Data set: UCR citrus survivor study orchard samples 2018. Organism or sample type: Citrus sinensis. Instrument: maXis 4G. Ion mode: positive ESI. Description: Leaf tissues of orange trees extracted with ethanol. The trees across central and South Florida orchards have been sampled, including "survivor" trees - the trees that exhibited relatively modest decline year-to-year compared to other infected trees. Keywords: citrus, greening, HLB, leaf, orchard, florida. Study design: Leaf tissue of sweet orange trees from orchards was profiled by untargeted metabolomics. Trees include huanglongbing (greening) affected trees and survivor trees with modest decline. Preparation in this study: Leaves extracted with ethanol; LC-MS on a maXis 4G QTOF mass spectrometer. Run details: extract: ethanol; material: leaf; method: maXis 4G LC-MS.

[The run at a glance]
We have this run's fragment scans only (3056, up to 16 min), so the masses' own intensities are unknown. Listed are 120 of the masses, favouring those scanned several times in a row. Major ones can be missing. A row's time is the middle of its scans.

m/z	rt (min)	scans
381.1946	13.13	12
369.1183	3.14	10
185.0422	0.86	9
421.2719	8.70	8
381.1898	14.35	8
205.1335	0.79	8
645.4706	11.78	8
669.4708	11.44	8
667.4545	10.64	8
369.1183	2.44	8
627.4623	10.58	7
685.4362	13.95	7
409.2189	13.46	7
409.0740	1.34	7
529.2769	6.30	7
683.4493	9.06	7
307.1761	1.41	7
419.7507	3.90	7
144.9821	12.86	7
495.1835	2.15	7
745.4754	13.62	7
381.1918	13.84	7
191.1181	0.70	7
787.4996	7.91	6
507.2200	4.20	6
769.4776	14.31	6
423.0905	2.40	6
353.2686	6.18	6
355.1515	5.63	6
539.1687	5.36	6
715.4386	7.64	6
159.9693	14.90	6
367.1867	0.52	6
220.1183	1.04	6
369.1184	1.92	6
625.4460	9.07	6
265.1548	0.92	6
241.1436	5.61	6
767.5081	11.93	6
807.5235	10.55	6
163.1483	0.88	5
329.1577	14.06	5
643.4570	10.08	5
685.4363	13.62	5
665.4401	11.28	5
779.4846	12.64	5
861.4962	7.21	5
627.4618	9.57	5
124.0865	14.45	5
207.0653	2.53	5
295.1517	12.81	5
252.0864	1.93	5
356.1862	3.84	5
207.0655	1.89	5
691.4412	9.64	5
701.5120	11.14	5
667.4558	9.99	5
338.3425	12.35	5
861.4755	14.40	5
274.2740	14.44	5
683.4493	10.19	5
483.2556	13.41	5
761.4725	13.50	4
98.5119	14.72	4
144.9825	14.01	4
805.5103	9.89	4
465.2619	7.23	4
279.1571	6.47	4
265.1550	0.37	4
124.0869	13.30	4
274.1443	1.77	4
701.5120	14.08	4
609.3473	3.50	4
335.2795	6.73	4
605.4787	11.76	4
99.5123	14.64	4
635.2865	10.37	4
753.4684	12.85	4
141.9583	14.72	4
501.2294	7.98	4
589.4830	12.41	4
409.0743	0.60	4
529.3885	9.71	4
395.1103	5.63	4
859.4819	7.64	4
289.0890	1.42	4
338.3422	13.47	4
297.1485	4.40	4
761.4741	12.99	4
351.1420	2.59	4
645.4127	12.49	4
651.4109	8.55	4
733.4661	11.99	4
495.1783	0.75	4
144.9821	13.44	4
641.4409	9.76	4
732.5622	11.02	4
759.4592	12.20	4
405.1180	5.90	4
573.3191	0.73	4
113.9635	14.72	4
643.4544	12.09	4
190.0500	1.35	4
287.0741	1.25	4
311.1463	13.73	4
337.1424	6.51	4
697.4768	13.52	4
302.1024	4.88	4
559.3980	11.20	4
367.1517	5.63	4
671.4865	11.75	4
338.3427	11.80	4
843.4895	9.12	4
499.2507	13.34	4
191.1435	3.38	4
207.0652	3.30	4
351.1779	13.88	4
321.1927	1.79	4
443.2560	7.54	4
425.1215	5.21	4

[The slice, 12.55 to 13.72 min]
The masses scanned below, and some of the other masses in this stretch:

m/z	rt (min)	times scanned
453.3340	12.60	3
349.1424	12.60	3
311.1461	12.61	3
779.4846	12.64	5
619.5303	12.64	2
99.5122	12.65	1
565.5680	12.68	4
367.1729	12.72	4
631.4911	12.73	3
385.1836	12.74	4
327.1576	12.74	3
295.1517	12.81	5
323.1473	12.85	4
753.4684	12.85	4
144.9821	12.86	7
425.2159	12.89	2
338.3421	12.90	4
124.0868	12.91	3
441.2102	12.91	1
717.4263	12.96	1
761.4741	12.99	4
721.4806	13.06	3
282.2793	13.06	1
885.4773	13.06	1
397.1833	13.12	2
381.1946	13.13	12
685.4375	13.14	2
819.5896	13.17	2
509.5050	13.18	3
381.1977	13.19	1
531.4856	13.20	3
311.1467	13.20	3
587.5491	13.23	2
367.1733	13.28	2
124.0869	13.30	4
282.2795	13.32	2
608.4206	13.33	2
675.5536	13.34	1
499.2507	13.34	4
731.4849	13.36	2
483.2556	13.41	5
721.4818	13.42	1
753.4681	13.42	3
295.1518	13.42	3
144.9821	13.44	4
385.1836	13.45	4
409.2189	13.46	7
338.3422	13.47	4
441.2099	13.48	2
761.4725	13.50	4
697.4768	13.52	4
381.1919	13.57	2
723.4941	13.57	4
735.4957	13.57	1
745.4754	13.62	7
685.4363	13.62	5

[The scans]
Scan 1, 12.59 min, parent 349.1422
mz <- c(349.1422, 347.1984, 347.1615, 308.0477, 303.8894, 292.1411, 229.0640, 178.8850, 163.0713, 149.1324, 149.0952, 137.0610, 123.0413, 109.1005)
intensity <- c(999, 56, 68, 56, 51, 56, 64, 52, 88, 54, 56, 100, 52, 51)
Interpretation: By mass alone: 149.1324 C11H17+, 109.1005 C8H13+.

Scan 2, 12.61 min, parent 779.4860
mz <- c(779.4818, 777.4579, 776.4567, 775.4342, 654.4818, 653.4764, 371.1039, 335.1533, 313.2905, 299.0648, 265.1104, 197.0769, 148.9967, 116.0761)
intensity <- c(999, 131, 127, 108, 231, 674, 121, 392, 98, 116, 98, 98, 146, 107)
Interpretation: No confident match or formula.

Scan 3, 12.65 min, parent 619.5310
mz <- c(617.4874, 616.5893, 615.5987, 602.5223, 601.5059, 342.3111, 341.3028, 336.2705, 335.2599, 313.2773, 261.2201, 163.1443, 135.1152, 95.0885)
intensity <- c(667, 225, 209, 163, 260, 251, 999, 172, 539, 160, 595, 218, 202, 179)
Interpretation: Tentative composition C39H71O5+. Some main peaks are unassigned, so the spectrum may be mixed.

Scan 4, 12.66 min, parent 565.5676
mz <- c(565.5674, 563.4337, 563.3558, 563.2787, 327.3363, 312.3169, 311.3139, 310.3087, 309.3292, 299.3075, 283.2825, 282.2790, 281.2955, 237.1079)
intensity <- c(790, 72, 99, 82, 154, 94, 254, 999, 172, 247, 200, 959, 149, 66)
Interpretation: Ion C36H73N2O2+, likely [M+H]+ of C36H72N2O2; structure open. Estimated probability 0.80.
Ranked candidates for C36H72N2O2 [M+H]+: N-[2-(hexadecanoylamino)ethyl]octadecanamide, CCCCCCCCCCCCCCCCCC(=O)NCCNC(=O)CCCCCCCCCCCCCCC, p=21%; N-[4-(hexadecanoylamino)butyl]hexadecanamide, CCCCCCCCCCCCCCCC(=O)NCCCCNC(=O)CCCCCCCCCCCCCCC, p=14%; none of these, p=65%
Peaks: m/z 565.5674 C36H73N2O2+ precursor; m/z 327.3363 C20H43N2O+; m/z 310.3087 C20H40NO+; m/z 282.2790 C18H36NO+; m/z 281.2955 C18H37N2+

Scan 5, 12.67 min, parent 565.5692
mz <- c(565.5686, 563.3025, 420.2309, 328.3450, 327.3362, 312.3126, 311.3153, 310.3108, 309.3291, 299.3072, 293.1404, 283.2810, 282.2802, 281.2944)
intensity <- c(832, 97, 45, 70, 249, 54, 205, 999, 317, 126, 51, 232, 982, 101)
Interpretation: Likely N-[2-(hexadecanoylamino)ethyl]octadecanamide, CCCCCCCCCCCCCCCCCC(=O)NCCNC(=O)CCCCCCCCCCCCCCC or a close isomer (C36H72N2O2, [M+H]+). Estimated probability 0.71.
Peaks: m/z 565.5686 C36H73N2O2+ precursor; m/z 327.3362 C20H43N2O+; m/z 310.3108 C20H40NO+; m/z 299.3072 C18H39N2O+; m/z 282.2802 C18H36NO+; m/z 281.2944 C18H37N2+

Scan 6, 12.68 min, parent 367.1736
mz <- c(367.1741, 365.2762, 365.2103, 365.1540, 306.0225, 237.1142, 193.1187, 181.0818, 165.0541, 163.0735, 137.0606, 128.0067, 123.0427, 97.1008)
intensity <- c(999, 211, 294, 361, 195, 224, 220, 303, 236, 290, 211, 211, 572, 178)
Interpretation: Tentative composition C17H28NaO7+. This spectrum alone may not be enough to confirm it.

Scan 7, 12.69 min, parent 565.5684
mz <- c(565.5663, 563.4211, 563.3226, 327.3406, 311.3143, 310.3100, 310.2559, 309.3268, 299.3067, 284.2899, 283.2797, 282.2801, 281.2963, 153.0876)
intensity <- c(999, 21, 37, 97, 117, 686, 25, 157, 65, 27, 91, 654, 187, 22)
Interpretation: Likely N-[2-(hexadecanoylamino)ethyl]octadecanamide, CCCCCCCCCCCCCCCCCC(=O)NCCNC(=O)CCCCCCCCCCCCCCC or a close isomer (C36H72N2O2, [M+H]+). Estimated probability 0.72.
Peaks: m/z 565.5663 C36H73N2O2+ precursor; m/z 310.3100 C20H40NO+; m/z 309.3268 C20H41N2+; m/z 299.3067 C18H39N2O+; m/z 282.2801 C18H36NO+; m/z 281.2963 C18H37N2+

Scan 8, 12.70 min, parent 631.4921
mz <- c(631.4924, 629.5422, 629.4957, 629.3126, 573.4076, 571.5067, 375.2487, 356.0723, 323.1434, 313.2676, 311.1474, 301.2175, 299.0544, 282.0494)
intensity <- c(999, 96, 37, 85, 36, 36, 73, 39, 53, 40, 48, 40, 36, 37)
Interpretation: Tentative composition C39H67O6+.

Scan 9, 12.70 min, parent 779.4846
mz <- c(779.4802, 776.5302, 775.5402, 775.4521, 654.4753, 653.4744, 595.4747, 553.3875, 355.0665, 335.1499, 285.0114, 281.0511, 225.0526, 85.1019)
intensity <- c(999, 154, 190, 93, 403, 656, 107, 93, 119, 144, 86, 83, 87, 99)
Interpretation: By mass alone: 85.1019 C6H13+.

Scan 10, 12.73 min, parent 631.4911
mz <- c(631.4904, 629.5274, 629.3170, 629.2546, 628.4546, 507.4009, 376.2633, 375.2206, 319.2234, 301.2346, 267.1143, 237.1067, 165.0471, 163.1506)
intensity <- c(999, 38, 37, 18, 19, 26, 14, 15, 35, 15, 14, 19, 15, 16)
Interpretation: Tentative composition C39H67O6+. A better scan would help confirm this.

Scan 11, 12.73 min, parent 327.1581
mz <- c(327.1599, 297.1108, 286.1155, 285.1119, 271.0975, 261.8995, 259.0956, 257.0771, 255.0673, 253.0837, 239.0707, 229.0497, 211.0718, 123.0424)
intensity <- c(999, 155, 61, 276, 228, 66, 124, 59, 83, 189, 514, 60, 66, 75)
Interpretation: Composition C20H23O4+; not identified further. A better scan would help confirm this. Estimated probability 0.96.
Ranked candidates for C20H22O4 [M+H]+: Dentatin, C=CC(C)(C)c1c2c(c(OC)c3ccc(=O)oc13)C=CC(C)(C)O2, p=29%; CC=CCc1c(C=Cc2ccc(O)c(OC)c2)cc(O)cc1OC, p=9%; C=CCc1cc(O)c(-c2c(O)cc(CC=C)cc2OC)c(OC)c1, p=8%; C=CCc1cc(O)c(-c2cc(OC)c(CC=C)cc2O)cc1OC, p=3%; none of these, p=51%
Peaks: m/z 327.1599 C20H23O4+ precursor; m/z 297.1108 C18H17O4+; m/z 285.1119 C17H17O4+; m/z 271.0975 C16H15O4+; m/z 259.0956 C15H15O4+; m/z 239.0707 C15H11O3+; m/z 229.0497 C13H9O4+

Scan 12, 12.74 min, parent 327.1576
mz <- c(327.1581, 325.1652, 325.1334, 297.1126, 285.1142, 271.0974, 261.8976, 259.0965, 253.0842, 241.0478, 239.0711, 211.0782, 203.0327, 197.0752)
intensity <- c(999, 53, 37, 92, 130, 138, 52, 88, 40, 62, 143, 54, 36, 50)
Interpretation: Composition C20H23O4+; not identified further. A better scan would help confirm this.

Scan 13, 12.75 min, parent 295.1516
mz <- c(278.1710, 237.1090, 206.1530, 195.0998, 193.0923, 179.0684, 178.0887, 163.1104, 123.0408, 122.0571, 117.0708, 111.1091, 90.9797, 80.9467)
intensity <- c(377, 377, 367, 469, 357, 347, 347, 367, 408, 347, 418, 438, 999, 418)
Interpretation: Losses from the precursor: C5H8O4 to 163.1104.

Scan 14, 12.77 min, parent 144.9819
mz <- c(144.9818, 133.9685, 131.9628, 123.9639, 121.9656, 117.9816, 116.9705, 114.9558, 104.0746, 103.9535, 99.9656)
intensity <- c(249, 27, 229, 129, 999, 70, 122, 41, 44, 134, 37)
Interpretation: Reads as inorganic or metal-containing ion. Estimated probability 0.80.

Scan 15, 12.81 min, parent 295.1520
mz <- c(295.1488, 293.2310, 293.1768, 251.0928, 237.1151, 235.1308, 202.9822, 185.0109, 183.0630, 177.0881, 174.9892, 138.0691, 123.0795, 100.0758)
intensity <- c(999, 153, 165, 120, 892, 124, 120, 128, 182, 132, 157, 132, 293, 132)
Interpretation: Losses from the precursor: C2H4O2 to 235.1308. By mass alone: 100.0758 C5H10NO+.

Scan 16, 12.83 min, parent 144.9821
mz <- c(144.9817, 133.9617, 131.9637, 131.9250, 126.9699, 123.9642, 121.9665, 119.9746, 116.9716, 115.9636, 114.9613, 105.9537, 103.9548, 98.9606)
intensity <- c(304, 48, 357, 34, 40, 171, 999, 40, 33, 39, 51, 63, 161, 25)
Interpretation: Reads as inorganic or metal-containing ion. Estimated probability 0.80.

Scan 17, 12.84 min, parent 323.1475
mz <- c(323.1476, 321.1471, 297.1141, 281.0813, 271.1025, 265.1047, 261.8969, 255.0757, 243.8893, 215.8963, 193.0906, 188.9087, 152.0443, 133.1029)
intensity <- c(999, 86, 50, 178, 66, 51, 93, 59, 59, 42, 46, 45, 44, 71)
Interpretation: Tentative composition C15H24NaO6+. This spectrum alone may not be enough to confirm it.

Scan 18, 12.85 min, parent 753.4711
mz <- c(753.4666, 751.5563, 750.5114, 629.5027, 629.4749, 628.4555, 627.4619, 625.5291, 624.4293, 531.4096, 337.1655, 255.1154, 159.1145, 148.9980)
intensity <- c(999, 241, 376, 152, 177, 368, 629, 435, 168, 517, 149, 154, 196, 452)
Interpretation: Losses from the precursor: C5H7NO3 to 624.4293.

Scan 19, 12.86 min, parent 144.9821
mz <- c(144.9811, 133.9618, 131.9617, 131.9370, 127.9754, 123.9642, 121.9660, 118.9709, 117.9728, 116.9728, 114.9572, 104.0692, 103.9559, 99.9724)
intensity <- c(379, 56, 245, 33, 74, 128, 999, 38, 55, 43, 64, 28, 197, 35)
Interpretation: Reads as inorganic or metal-containing ion. Estimated probability 0.80.

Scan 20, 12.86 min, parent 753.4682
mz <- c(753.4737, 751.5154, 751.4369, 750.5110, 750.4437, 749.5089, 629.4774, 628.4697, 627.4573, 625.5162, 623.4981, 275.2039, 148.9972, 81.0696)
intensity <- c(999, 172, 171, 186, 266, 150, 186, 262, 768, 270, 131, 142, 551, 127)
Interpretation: By mass alone: 81.0696 C6H9+.

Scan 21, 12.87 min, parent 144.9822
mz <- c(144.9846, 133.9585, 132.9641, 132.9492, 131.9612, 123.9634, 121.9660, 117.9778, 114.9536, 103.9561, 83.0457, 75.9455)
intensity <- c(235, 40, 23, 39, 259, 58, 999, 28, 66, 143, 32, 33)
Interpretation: Reads as inorganic or metal-containing ion. Estimated probability 0.80.

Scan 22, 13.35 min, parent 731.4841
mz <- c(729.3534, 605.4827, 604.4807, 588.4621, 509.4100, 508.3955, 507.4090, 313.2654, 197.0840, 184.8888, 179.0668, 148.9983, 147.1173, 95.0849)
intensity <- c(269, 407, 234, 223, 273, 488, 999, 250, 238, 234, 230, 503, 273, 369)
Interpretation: By mass alone: 147.1173 C11H15+, 95.0849 C7H11+.

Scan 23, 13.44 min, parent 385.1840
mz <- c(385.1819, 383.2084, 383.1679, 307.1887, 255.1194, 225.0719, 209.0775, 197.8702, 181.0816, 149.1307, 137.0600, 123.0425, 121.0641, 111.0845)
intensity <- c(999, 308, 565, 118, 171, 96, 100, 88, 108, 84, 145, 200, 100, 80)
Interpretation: No confident match or formula.

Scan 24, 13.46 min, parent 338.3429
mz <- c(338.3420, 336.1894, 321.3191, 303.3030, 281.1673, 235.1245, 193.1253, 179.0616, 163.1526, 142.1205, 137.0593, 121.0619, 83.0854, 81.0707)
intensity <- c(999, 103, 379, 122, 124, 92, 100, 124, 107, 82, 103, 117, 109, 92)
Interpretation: Composition C22H44NO+; not identified further. A better scan would help confirm this.

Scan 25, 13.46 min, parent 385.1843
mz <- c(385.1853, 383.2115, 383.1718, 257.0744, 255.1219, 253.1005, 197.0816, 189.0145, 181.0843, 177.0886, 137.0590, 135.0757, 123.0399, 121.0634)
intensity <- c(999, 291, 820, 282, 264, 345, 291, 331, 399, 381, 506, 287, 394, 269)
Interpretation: Tentative composition C19H29O8+. Some main peaks are unassigned, so the spectrum may be mixed.

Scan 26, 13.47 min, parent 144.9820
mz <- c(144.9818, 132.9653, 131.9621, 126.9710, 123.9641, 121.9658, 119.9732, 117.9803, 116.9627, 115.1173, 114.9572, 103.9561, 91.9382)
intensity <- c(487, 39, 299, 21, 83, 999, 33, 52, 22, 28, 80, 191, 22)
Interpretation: Reads as inorganic or metal-containing ion. Estimated probability 0.80.

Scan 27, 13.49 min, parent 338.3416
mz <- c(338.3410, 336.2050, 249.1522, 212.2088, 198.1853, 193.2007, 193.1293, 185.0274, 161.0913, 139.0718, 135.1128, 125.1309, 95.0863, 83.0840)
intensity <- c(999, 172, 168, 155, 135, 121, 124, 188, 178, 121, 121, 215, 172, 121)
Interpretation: Tentative composition C22H44NO+. A better scan would help confirm this. Some main peaks are unassigned, so the spectrum may be mixed.

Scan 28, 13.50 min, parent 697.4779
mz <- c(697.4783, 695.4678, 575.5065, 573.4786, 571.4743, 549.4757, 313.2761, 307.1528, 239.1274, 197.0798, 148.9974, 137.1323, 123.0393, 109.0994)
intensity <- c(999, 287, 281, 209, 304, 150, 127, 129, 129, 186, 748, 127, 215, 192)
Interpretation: By mass alone: 137.1323 C10H17+.

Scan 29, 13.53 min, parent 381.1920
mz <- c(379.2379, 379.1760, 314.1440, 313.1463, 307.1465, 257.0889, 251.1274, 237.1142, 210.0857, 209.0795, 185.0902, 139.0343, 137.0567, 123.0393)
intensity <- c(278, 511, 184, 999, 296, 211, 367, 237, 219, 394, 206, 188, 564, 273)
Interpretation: Not annotated.

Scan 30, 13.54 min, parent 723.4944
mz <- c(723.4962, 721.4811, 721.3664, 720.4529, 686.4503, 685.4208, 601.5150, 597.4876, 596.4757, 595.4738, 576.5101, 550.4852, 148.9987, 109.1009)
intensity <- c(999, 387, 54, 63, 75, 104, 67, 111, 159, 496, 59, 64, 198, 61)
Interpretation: Tentative composition C39H73NaO8P+. A better scan would help confirm this.

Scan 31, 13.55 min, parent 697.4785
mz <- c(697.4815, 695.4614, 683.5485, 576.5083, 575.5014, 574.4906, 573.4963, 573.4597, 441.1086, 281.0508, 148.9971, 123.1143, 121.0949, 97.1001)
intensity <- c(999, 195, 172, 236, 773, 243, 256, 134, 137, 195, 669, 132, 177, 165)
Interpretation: Tentative composition C37H71NaO8P+. Estimated probability 0.61. Class: Glycerophospholipids.
Ranked candidates for C37H71O8P [M+Na]+: CCCC=CCCCCCCCC(=O)OC(COC(=O)CCCCCCCCCCCCCCCCCC)COP(=O)(O)OCC, p=9%; CCCCC=CCCCCCCCC(=O)OC(COC(=O)CCCCCCCCCCCCCCCCC)COP(=O)(O)OCC, p=9%; CCCCCCC=CCCCCCCCC(=O)OC(COC(=O)CCCCCCCCCCCCCCC)COP(=O)(O)OCC, p=8%; CCCCCC=CCCCCCCCC(=O)OC(COC(=O)CCCCCCCCCCCCCCCC)COP(=O)(O)OCC, p=7%; CCCCCCCC=CCCCCCCCC(=O)OC(COC(=O)CCCCCCCCCCCCCC)COP(=O)(O)OCC, p=6%; none of these, p=61%
Peaks: m/z 697.4815 C37H71NaO8P+ precursor; m/z 575.5014 C35H68NaO4+; m/z 573.4597 C31H67NaO5P+; m/z 148.9971 C2H7NaO4P+

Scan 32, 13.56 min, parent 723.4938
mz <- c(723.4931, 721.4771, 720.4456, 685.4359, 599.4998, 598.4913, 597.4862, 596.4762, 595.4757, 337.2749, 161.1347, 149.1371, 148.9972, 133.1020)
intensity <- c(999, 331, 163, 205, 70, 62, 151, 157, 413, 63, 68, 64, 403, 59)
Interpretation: Ion C39H73NaO8P+, likely [M+Na]+ of C39H73O8P; structure open.

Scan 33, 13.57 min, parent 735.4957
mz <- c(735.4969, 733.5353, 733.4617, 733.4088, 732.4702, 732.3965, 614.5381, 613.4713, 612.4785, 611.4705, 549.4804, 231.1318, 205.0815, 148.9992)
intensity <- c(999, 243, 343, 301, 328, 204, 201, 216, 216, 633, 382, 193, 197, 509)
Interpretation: Unknown.

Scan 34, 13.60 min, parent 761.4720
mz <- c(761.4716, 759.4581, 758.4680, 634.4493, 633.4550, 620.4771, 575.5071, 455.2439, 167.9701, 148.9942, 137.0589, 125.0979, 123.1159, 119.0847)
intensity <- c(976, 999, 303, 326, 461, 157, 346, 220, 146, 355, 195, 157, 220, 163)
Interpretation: By mass alone: 123.1159 C9H15+, 119.0847 C9H11+.

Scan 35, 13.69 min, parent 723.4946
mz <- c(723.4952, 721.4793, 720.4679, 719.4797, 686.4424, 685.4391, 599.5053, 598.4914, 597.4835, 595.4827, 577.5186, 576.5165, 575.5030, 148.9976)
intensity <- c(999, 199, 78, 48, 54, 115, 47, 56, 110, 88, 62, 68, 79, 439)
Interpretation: Likely 1-palmitoyl-2-linoleoyl-glycero-3-phosphoethanol, CCCCCC=CCC=CCCCCCCCC(=O)OC(COC(=O)CCCCCCCCCCCCCCC)COP(=O)(O)OCC or a close isomer (C39H73O8P, [M+Na]+). Estimated probability 0.75. Class: Glycerophospholipids.
Ranked candidates for C39H73O8P [M+Na]+: 1-palmitoyl-2-linoleoyl-glycero-3-phosphoethanol, CCCCCC=CCC=CCCCCCCCC(=O)OC(COC(=O)CCCCCCCCCCCCCCC)COP(=O)(O)OCC, p=20%; CCCC=CCC=CCCCCCCCC(=O)OC(COC(=O)CCCCCCCCCCCCCCCCC)COP(=O)(O)OCC, p=11%; CCCCC=CCC=CCCCCCCCC(=O)OC(COC(=O)CCCCCCCCCCCCCCCC)COP(=O)(O)OCC, p=10%; CCCC=CCCCCCCCC(=O)OCC(COP(=O)(O)OCC)OC(=O)CCCCCCCCCC=CCCCCCCCCC, p=6%; none of these, p=53%
Peaks: m/z 723.4952 C39H73NaO8P+ precursor; m/z 598.4914 C37H67NaO4+•; m/z 148.9976 C2H7NaO4P+

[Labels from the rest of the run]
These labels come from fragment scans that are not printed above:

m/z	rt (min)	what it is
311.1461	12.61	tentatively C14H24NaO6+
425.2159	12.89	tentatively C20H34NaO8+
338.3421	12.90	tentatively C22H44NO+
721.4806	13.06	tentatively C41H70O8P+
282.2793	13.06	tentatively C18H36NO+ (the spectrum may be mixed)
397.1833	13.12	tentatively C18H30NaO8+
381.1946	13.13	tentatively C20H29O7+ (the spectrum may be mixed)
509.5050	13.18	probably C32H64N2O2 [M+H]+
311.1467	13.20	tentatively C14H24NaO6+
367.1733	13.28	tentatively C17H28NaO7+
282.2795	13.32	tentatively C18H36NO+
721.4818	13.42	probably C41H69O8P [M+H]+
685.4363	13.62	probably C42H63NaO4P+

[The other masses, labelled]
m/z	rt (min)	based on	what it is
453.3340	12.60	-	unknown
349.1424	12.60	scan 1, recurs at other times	unknown (perhaps background, or a peak's tail)
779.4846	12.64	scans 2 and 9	unknown
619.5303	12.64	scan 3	tentatively C39H71O5+ (the spectrum may be mixed)
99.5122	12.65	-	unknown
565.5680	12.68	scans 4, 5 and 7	likely N-[2-(hexadecanoylamino)ethyl]octadecanamide or an isomer, C36H72N2O2 [M+H]+, usually a lab contaminant
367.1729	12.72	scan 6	tentatively C17H28NaO7+
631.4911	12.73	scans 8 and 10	tentatively C39H67O6+
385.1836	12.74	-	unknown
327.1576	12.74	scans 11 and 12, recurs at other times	probably C20H23O4+ (perhaps background, or a peak's tail)
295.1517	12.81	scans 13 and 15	unknown
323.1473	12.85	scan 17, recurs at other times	tentatively C15H24NaO6+ (perhaps background, or a peak's tail)
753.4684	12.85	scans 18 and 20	unknown
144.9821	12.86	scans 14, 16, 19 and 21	probably an inorganic or metal-containing ion
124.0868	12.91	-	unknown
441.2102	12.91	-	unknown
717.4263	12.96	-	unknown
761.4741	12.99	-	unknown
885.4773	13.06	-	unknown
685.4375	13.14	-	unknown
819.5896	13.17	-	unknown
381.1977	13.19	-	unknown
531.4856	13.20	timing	probably [M+Na]+ of the molecule that gives 509.5050 (C32H64N2O2)
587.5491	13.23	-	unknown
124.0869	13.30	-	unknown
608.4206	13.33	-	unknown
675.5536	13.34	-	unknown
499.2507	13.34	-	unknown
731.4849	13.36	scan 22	unknown
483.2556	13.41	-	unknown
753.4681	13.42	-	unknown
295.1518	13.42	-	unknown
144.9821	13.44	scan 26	probably an inorganic or metal-containing ion
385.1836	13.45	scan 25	tentatively C19H29O8+ (the spectrum may be mixed)
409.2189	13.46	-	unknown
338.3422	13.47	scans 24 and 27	probably C22H44NO+
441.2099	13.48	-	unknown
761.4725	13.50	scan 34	unknown
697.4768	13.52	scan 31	tentatively C37H71NaO8P+
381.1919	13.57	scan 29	unknown
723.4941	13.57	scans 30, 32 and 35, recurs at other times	likely 1-palmitoyl-2-linoleoyl-glycero-3-phosphoethanol or an isomer, C39H73O8P [M+Na]+ (perhaps background, or a peak's tail)
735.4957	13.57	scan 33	unknown
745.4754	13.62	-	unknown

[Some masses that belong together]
- At 13.18 min, 2 masses probably come from one molecule, C32H64N2O2: 509.5050 [M+H]+ and 531.4856 [M+Na]+.